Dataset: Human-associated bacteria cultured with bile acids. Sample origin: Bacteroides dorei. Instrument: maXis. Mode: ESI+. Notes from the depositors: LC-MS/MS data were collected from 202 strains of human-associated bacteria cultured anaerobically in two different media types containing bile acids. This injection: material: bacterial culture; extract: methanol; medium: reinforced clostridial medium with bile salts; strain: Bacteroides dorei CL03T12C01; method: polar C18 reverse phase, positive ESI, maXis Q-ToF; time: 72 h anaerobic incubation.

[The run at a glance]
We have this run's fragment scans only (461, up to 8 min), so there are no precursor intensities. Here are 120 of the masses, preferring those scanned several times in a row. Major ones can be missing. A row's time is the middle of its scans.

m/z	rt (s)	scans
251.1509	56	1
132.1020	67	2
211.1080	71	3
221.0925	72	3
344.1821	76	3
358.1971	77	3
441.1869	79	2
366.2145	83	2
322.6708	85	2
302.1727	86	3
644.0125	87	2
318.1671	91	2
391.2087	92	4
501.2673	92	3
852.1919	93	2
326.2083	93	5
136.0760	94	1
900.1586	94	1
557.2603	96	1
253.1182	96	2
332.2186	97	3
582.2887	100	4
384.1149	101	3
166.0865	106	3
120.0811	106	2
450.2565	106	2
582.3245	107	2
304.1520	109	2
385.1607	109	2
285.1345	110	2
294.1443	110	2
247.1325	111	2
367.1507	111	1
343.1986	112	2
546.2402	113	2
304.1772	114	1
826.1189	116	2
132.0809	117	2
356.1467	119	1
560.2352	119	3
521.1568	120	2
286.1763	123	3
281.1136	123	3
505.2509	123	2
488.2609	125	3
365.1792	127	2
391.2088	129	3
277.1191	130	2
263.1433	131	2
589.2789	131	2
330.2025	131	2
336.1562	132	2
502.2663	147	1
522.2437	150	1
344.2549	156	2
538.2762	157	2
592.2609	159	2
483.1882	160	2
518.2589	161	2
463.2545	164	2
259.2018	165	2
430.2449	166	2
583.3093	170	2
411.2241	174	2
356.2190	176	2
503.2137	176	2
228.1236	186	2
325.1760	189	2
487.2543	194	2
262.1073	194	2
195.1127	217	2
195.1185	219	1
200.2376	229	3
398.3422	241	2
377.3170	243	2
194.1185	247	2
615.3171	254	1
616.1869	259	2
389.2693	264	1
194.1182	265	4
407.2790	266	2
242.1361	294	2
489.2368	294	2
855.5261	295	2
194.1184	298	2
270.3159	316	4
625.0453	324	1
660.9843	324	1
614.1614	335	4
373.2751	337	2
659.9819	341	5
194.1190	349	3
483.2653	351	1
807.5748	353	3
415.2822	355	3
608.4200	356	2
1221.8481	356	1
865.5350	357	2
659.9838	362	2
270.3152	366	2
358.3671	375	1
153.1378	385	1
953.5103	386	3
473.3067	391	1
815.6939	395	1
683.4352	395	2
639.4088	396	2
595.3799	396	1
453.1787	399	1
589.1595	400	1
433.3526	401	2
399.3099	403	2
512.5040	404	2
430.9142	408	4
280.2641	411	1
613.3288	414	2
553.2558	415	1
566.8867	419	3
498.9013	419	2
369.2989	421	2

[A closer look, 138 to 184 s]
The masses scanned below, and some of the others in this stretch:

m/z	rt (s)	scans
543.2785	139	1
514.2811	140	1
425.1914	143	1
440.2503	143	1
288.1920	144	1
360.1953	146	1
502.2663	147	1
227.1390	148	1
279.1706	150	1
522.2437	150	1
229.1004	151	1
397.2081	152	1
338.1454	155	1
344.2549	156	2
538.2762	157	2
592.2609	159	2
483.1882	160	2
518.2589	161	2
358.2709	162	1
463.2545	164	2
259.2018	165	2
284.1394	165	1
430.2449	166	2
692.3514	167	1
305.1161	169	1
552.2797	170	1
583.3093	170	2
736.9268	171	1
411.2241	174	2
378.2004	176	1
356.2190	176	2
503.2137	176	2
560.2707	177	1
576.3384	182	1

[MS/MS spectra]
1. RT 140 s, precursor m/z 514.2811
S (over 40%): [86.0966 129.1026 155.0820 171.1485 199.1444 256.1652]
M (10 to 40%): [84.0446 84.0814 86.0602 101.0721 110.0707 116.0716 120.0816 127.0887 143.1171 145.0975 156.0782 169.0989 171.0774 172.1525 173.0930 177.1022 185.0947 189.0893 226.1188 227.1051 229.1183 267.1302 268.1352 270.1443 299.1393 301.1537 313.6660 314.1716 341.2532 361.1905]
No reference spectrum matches. No confident formula. By mass alone: 129.1026 C6H13N2O+, 120.0816 C8H10N+, 110.0707 C5H8N3+, 86.0966 C5H12N+, 86.0602 C4H8NO+, 84.0814 C5H10N+, 84.0446 C4H6NO+. Commonly read as 120.0816 (phenylalanine immonium), 110.0707 (histidine immonium), 86.0966 (leucine or isoleucine immonium), though other structures fit.

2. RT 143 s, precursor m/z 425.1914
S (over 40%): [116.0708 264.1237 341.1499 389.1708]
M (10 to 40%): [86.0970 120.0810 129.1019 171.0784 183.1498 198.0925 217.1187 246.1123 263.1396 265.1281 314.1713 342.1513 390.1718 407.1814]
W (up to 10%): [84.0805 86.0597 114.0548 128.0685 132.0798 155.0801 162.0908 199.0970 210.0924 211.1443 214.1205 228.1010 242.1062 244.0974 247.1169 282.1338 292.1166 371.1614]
C20H29N2O8+; most likely C20H28N2O8 as [M+H]+. No structure assigned.
Peak assignments:
- m/z 407.1814 C20H27N2O7+ loss of H2O
- m/z 389.1708 C20H25N2O6+ loss of 2 H2O
- m/z 371.1614 C20H23N2O5+ loss of 3 H2O
- m/z 341.1499 C19H21N2O4+
- m/z 314.1713 C16H26O6+•
- m/z 292.1166 C15H18NO5+ loss of C5H11NO3
- m/z 282.1338 C14H20NO5+ loss of C6H9NO3
- m/z 264.1237 C14H18NO4+ loss of C6H11NO4
- m/z 263.1396 C14H19N2O3+ loss of C6H10O5
- m/z 246.1123 C14H16NO3+ loss of C6H13NO5
- m/z 244.0974 C14H14NO3+ loss of C6H15NO5
- m/z 228.1010 C14H14NO2+ loss of C6H15NO6
- m/z 217.1187 C9H17N2O4+
- m/z 211.1443 C11H19N2O2+
- m/z 210.0924 C14H12NO+
- m/z 198.0925 C13H12NO+
- m/z 183.1498 C10H19N2O+
- m/z 162.0908 C10H12NO+
- m/z 132.0798 C9H10N+
- m/z 129.1019 C6H13N2O+
- m/z 120.0810 C8H10N+
- m/z 116.0708 C5H10NO2+
- m/z 114.0548 C5H8NO2+
- m/z 86.0970 C5H12N+
- m/z 86.0597 C4H8NO+
- m/z 84.0805 C5H10N+
Structure candidates for C20H28N2O8 [M+H]+, most likely first:
- O=C(CNC(Cc1ccccc1)C(=O)N1CCCC1C(=O)O)C(O)C(O)C(O)CO (in silico) (0.19)
- O=C(O)C1CCCN1C(=O)C(Cc1ccccc1)NCC1(O)OC(CO)C(O)C1O (in silico) (0.04)
- other (0.77)

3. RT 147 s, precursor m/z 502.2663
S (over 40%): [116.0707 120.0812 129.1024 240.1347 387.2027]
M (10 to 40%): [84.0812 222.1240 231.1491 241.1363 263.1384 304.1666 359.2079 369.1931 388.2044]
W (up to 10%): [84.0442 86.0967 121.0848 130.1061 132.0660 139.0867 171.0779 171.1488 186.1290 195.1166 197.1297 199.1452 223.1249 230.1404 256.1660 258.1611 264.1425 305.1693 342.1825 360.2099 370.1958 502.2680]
C25H36N5O6+; most likely C25H35N5O6 as [M+H]+. No structure assigned.
Peak assignments:
- m/z 502.2680 precursor
- m/z 387.2027 C20H27N4O4+ loss of C5H9NO2
- m/z 369.1931 C20H25N4O3+ loss of C5H11NO3
- m/z 359.2079 C19H27N4O3+ loss of C6H9NO3
- m/z 304.1666 C16H22N3O3+ loss of C9H14N2O3
- m/z 263.1384 C14H19N2O3+
- m/z 258.1611 C15H20N3O+
- m/z 256.1660 C12H22N3O3+
- m/z 240.1347 C11H18N3O3+
- m/z 231.1491 C14H19N2O+
- m/z 230.1404 C12H16N5+
- m/z 222.1240 C11H16N3O2+
- m/z 199.1452 C10H19N2O2+
- m/z 171.1488 C9H19N2O+
- m/z 139.0867 C7H11N2O+
- m/z 129.1024 C6H13N2O+
- m/z 120.0812 C8H10N+
- m/z 116.0707 C5H10NO2+
- m/z 86.0967 C5H12N+
- m/z 84.0812 C5H10N+
- m/z 84.0442 C4H6NO+
Structure candidates for C25H35N5O6 [M+H]+, most likely first:
- NCCCCC(NC(=O)C1CCC(=O)N1)C(=O)NC(Cc1ccccc1)C(=O)N1CCCC1C(=O)O (in silico) (0.20)
- other (0.80)

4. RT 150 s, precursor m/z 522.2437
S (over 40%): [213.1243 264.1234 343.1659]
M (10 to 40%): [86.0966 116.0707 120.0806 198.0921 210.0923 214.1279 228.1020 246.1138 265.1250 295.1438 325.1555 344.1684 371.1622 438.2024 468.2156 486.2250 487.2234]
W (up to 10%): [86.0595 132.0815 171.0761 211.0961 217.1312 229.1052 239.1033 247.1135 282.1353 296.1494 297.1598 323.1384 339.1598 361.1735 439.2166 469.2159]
C25H36N3O9+; most likely C25H35N3O9 as [M+H]+. No structure assigned.
Peak assignments:
- m/z 486.2250 C25H32N3O7+ loss of 2 H2O
- m/z 469.2159 C22H33N2O9+ loss of C3H3N
- m/z 468.2156 C25H30N3O6+ loss of 3 H2O
- m/z 438.2024 C24H28N3O5+
- m/z 343.1659 C19H23N2O4+ loss of C6H13NO5
- m/z 339.1598 C21H23O4+ loss of C4H13N3O5
- m/z 325.1555 C19H21N2O3+ loss of C6H15NO6
- m/z 297.1598 C18H21N2O2+
- m/z 295.1438 C18H19N2O2+
- m/z 264.1234 C14H18NO4+
- m/z 246.1138 C14H16NO3+
- m/z 239.1033 C11H15N2O4+
- m/z 228.1020 C14H14NO2+
- m/z 213.1243 C10H17N2O3+
- m/z 211.0961 C11H15O4+
- m/z 210.0923 C14H12NO+
- m/z 198.0921 C13H12NO+
- m/z 171.0761 C7H11N2O3+
- m/z 132.0815 C9H10N+
- m/z 120.0806 C8H10N+
- m/z 116.0707 C5H10NO2+
- m/z 86.0966 C5H12N+
- m/z 86.0595 C4H8NO+
Structure candidates for C25H35N3O9 [M+H]+, most likely first:
- O=C(CNC(Cc1ccccc1)C(=O)N1CCCC1C(=O)N1CCCC1C(=O)O)C(O)C(O)C(O)CO (in silico) (0.14)
- O=C(O)C1CCCN1C(=O)C1CCCN1C(=O)C(Cc1ccccc1)NCC1(O)OC(CO)C(O)C1O (in silico) (0.04)
- other (0.82)

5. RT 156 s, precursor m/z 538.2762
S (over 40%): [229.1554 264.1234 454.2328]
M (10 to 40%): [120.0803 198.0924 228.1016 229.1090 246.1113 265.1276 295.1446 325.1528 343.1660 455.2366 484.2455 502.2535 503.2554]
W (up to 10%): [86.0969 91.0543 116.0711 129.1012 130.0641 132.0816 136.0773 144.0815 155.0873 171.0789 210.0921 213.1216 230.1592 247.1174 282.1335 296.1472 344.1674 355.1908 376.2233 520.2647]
Tentative composition C26H40N3O9+.
Peak assignments:
- m/z 520.2647 C26H38N3O8+ loss of H2O
- m/z 502.2535 C26H36N3O7+ loss of 2 H2O
- m/z 484.2455 C26H34N3O6+ loss of 3 H2O
- m/z 454.2328 C25H32N3O5+
- m/z 376.2233 C20H30N3O4+ loss of C6H10O5
- m/z 355.1908 C22H27O4+ loss of C4H13N3O5
- m/z 343.1660 C19H23N2O4+ loss of C7H17NO5
- m/z 325.1528 C16H23NO6+•
- m/z 295.1446 C18H19N2O2+
- m/z 282.1335 C14H20NO5+
- m/z 264.1234 C14H18NO4+
- m/z 246.1113 C14H16NO3+
- m/z 229.1554 C11H21N2O3+
- m/z 229.1090 C14H15NO2+•
- m/z 228.1016 C14H14NO2+
- m/z 210.0921 C14H12NO+
- m/z 198.0924 C13H12NO+
- m/z 144.0815 C10H10N+
- m/z 132.0816 C9H10N+
- m/z 120.0803 C8H10N+
- m/z 116.0711 C5H10NO2+
- m/z 91.0543 C7H7+
- m/z 86.0969 C5H12N+
Structure candidates for C26H39N3O9 [M+H]+, most likely first:
- CC(C)CC(NC(=O)C1CCCN1C(=O)C(Cc1ccccc1)NCC(=O)C(O)C(O)C(O)CO)C(=O)O (in silico) (0.06)
- CCC(C)C(NC(=O)C1CCCN1C(=O)C(Cc1ccccc1)NCC(=O)C(O)C(O)C(O)CO)C(=O)O (in silico) (0.06)
- other (0.88)

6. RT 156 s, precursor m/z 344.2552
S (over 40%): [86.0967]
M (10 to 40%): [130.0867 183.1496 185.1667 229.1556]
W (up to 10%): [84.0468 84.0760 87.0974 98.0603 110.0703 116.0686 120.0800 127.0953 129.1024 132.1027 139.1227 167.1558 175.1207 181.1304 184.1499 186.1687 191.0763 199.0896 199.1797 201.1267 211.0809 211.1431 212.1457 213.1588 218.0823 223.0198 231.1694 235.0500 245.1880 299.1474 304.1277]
[M+H]+ of C17H33N3O4; a weak lead is Leu-Val-Ile, CCC(C)C(NC(=O)C(NC(=O)C(N)CC(C)C)C(C)C)C(=O)O or something close to it.
Peak assignments:
- m/z 231.1694 C11H23N2O3+ loss of C6H11NO
- m/z 229.1556 C11H21N2O3+ loss of C6H13NO
- m/z 211.1431 C11H19N2O2+ loss of C6H15NO2
- m/z 183.1496 C10H19N2O+ loss of C7H15NO3
- m/z 132.1027 C6H14NO2+
- m/z 130.0867 C6H12NO2+
- m/z 86.0967 C5H12N+

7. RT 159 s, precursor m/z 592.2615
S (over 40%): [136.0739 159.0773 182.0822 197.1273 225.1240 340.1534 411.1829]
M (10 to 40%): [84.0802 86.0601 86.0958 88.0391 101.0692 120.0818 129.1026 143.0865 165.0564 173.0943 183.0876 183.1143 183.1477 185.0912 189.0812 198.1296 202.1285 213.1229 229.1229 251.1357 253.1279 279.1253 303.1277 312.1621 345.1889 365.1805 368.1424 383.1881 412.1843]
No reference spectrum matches. No confident formula. By mass alone: 143.0865 C11H11+, 129.1026 C6H13N2O+, 88.0391 C3H6NO2+, 86.0958 C5H12N+, 86.0601 C4H8NO+, 84.0802 C5H10N+. Commonly read as 86.0958 (leucine or isoleucine immonium), 84.0802 (lysine or pipecolate immonium), though other structures fit.

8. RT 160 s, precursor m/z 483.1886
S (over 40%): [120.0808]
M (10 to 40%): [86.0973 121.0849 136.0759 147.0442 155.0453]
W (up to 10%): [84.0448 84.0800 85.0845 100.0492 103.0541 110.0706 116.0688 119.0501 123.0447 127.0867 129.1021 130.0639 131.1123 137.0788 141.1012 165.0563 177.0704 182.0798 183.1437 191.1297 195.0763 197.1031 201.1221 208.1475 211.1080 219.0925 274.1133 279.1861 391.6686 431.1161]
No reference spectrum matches. No confident formula. By mass alone: 136.0759 C8H10NO+, 123.0447 C7H7O2+, 120.0808 C8H10N+, 103.0541 C8H7+, 86.0973 C5H12N+, 84.0800 C5H10N+. Commonly read as 136.0759 (tyrosine immonium), 120.0808 (phenylalanine immonium), though other structures fit.

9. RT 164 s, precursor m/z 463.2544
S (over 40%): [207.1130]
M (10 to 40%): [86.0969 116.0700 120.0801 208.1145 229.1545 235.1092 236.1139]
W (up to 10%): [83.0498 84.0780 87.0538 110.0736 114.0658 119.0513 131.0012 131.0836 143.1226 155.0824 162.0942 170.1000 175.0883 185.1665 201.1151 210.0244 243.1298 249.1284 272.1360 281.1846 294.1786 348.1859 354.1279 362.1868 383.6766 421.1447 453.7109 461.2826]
C23H35N4O6+; most likely C23H34N4O6 as [M+H]+. No structure assigned. Likely class: Polypeptides.
Peak assignments:
- m/z 362.1868 C22H24N3O2+
- m/z 249.1284 C18H17O+
- m/z 235.1092 C15H13N3+•
- m/z 229.1545 C11H21N2O3+
- m/z 207.1130 C11H15N2O2+
- m/z 120.0801 C8H10N+
- m/z 116.0700 C5H10NO2+
- m/z 86.0969 C5H12N+
Structure candidates for C23H34N4O6 [M+H]+, most likely first:
- CCC(C)C(NC(=O)C(Cc1ccccc1)NC(=O)C(N)CO)C(=O)N1CCCC1C(=O)O (in silico) (0.07)
- CC(C)CC(NC(=O)C(Cc1ccccc1)NC(=O)C(N)CO)C(=O)N1CCCC1C(=O)O (in silico) (0.07)
- other (0.86)

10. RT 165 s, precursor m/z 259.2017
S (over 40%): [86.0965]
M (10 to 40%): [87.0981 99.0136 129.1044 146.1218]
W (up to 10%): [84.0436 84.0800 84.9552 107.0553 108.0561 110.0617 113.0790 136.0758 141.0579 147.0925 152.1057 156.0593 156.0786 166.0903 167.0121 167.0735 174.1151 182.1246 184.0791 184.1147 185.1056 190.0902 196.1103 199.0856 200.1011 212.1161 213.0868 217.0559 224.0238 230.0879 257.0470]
Tentative composition C13H27N2O3+.
Peak assignments:
- m/z 136.0758 C8H10NO+
- m/z 86.0965 C5H12N+ loss of C8H15NO3
- m/z 84.0800 C5H10N+ loss of C8H17NO3
- m/z 84.0436 C4H6NO+ loss of C9H21NO2
Structure candidates for C13H26N2O3 [M+H]+, most likely first:
- Leu-leu-ome, COC(=O)C(CC(C)C)NC(=O)C(N)CC(C)C (0.10)
- other (0.90)

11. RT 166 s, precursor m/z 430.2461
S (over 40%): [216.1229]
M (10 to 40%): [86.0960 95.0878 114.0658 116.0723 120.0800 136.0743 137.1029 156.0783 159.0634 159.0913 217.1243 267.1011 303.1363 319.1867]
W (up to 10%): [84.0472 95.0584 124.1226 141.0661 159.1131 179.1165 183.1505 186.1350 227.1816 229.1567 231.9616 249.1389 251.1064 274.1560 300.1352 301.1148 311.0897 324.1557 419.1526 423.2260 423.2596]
Tentative composition C21H36NO8+. This scan alone may not settle the call.
Peak assignments:
- m/z 216.1229 C10H18NO4+
- m/z 120.0800 C8H10N+
- m/z 86.0960 C5H12N+

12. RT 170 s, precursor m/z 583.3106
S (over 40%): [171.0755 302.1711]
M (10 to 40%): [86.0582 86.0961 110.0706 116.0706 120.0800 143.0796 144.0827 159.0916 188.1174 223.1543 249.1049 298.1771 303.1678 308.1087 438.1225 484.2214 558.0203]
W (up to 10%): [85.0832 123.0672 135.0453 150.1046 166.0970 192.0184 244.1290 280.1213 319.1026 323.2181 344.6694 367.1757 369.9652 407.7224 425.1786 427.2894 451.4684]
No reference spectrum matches. No confident formula. By mass alone: 166.0970 C8H12N3O+, 159.0916 C10H11N2+, 120.0800 C8H10N+, 116.0706 C5H10NO2+, 110.0706 C5H8N3+, 86.0961 C5H12N+. Commonly read as 120.0800 (phenylalanine immonium), 86.0961 (leucine or isoleucine immonium), though other structures fit.

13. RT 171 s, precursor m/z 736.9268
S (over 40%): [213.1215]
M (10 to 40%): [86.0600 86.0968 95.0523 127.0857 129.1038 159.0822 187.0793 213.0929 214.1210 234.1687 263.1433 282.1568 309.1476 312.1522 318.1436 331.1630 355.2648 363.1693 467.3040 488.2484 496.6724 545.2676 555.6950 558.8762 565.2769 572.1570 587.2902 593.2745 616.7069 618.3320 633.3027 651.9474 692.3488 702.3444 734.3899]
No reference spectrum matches. No confident formula. By mass alone: 86.0968 C5H12N+, 86.0600 C4H8NO+. Commonly read as 86.0968 (leucine or isoleucine immonium), though other structures fit.

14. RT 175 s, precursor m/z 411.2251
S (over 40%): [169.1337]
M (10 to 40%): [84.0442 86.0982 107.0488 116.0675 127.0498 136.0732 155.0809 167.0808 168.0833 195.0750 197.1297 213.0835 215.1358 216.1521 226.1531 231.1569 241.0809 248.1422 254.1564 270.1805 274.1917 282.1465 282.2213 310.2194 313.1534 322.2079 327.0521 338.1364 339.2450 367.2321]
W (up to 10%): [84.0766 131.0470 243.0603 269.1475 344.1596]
Tentative composition C19H31N4O6+. This scan alone may not settle the call.
Peak assignments:
- m/z 367.2321 C18H31N4O4+ loss of CO2
- m/z 344.1596 C18H22N3O4+
- m/z 338.1364 C15H20N3O6+ loss of C4H11N
- m/z 313.1534 C18H21N2O3+
- m/z 274.1917 C16H24N3O+ loss of C3H7NO5
- m/z 270.1805 C13H24N3O3+ loss of C6H7NO3
- m/z 248.1422 C18H18N+
- m/z 243.0603 C9H11N2O6+ loss of C10H20N2
- m/z 241.0809 C10H13N2O5+ loss of C9H18N2O
- m/z 216.1521 C15H20O+•
- m/z 213.0835 C4H13N4O6+ loss of C15H18
- m/z 169.1337 C9H17N2O+
- m/z 167.0808 C8H11N2O2+
- m/z 155.0809 C7H11N2O2+
- m/z 127.0498 C5H7N2O2+
- m/z 107.0488 C7H7O+
- m/z 84.0442 C4H6NO+

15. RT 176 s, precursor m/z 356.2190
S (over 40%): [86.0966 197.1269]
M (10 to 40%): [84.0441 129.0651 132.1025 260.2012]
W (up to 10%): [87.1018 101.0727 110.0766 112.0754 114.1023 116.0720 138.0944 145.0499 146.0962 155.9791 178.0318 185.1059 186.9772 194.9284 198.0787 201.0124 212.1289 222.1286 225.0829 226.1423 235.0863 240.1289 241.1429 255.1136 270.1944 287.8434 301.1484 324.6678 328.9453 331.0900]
Tentative composition C17H30N3O5+.
Peak assignments:
- m/z 241.1429 C13H21O4+ loss of C4H9N3O
- m/z 222.1286 C16H16N+
- m/z 212.1289 C11H18NO3+ loss of C6H12N2O2
- m/z 146.0962 C10H12N+
- m/z 145.0499 C6H9O4+
- m/z 132.1025 C6H14NO2+
- m/z 129.0651 C5H9N2O2+
- m/z 114.1023 C5H12N3+
- m/z 112.0754 C6H10NO+
- m/z 86.0966 C5H12N+
- m/z 84.0441 C4H6NO+

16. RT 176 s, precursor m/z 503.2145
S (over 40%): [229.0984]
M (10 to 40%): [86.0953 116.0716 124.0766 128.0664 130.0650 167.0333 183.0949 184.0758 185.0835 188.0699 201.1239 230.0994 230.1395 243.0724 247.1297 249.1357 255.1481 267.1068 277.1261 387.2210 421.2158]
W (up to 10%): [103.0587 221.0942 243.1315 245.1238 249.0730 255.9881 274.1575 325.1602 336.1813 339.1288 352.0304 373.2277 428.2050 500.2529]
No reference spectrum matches. No confident formula. By mass alone: 130.0650 C9H8N+, 124.0766 C7H10NO+.

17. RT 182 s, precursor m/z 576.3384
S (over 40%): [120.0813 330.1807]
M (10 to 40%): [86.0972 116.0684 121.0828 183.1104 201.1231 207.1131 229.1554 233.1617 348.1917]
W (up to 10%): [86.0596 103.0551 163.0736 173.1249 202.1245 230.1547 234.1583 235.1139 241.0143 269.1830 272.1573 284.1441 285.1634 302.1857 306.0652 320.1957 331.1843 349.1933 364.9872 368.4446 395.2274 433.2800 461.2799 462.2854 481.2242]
C29H46N5O7+; most likely C29H45N5O7 as [M+H]+. No structure assigned.
Peak assignments:
- m/z 433.2800 C23H37N4O4+ loss of C6H9NO3
- m/z 395.2274 C19H31N4O5+ loss of C10H15NO2
- m/z 348.1917 C18H26N3O4+
- m/z 330.1807 C18H24N3O3+
- m/z 320.1957 C17H26N3O3+
- m/z 302.1857 C17H24N3O2+
- m/z 285.1634 C22H21+
- m/z 233.1617 C9H21N4O3+
- m/z 230.1547 C15H20NO+
- m/z 229.1554 C11H21N2O3+
- m/z 207.1131 C11H15N2O2+
- m/z 201.1231 C9H17N2O3+
- m/z 183.1104 C7H13N5O+•
- m/z 120.0813 C8H10N+
- m/z 103.0551 C8H7+
- m/z 86.0972 C5H12N+
- m/z 86.0596 C4H8NO+
Structure candidates for C29H45N5O7 [M+H]+, most likely first:
- CCC(C)C(NC(=O)C(CC(C)C)NC(=O)C(CO)NC(=O)C(N)Cc1ccccc1)C(=O)N1CCCC1C(=O)O (in silico) (0.06)
- CCC(C)C(NC(=O)C(N)Cc1ccccc1)C(=O)NC(CO)C(=O)NC(C(=O)N1CCCC1C(=O)O)C(C)CC (in silico) (0.04)
- other (0.90)

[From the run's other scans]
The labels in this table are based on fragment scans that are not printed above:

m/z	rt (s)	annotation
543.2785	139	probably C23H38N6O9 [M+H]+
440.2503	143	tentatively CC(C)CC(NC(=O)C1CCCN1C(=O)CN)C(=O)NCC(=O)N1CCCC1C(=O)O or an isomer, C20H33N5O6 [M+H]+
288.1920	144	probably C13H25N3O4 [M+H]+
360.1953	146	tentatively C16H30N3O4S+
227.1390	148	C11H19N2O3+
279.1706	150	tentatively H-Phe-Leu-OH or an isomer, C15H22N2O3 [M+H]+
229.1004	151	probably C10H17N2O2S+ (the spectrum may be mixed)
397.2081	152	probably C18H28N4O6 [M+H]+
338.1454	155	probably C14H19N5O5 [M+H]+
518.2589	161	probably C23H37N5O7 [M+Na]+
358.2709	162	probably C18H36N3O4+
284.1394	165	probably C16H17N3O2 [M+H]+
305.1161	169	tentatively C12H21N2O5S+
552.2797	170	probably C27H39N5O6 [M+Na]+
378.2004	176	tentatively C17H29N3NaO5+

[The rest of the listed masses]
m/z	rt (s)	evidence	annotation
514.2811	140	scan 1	not assigned
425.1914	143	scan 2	probably C20H28N2O8 [M+H]+
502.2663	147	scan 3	probably C25H35N5O6 [M+H]+
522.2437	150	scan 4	probably C25H35N3O9 [M+H]+
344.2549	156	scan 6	tentatively Leu-Val-Ile or an isomer, C17H33N3O4 [M+H]+
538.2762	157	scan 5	tentatively C26H40N3O9+
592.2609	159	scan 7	not assigned
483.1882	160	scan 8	not assigned
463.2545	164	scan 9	probably C23H34N4O6 [M+H]+
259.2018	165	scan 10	tentatively C13H27N2O3+
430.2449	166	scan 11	tentatively C21H36NO8+
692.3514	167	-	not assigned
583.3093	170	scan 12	not assigned
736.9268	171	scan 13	not assigned
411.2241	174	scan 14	tentatively C19H31N4O6+
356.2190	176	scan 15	tentatively C17H30N3O5+
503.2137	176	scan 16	not assigned
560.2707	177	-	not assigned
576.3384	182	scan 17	probably C29H45N5O7 [M+H]+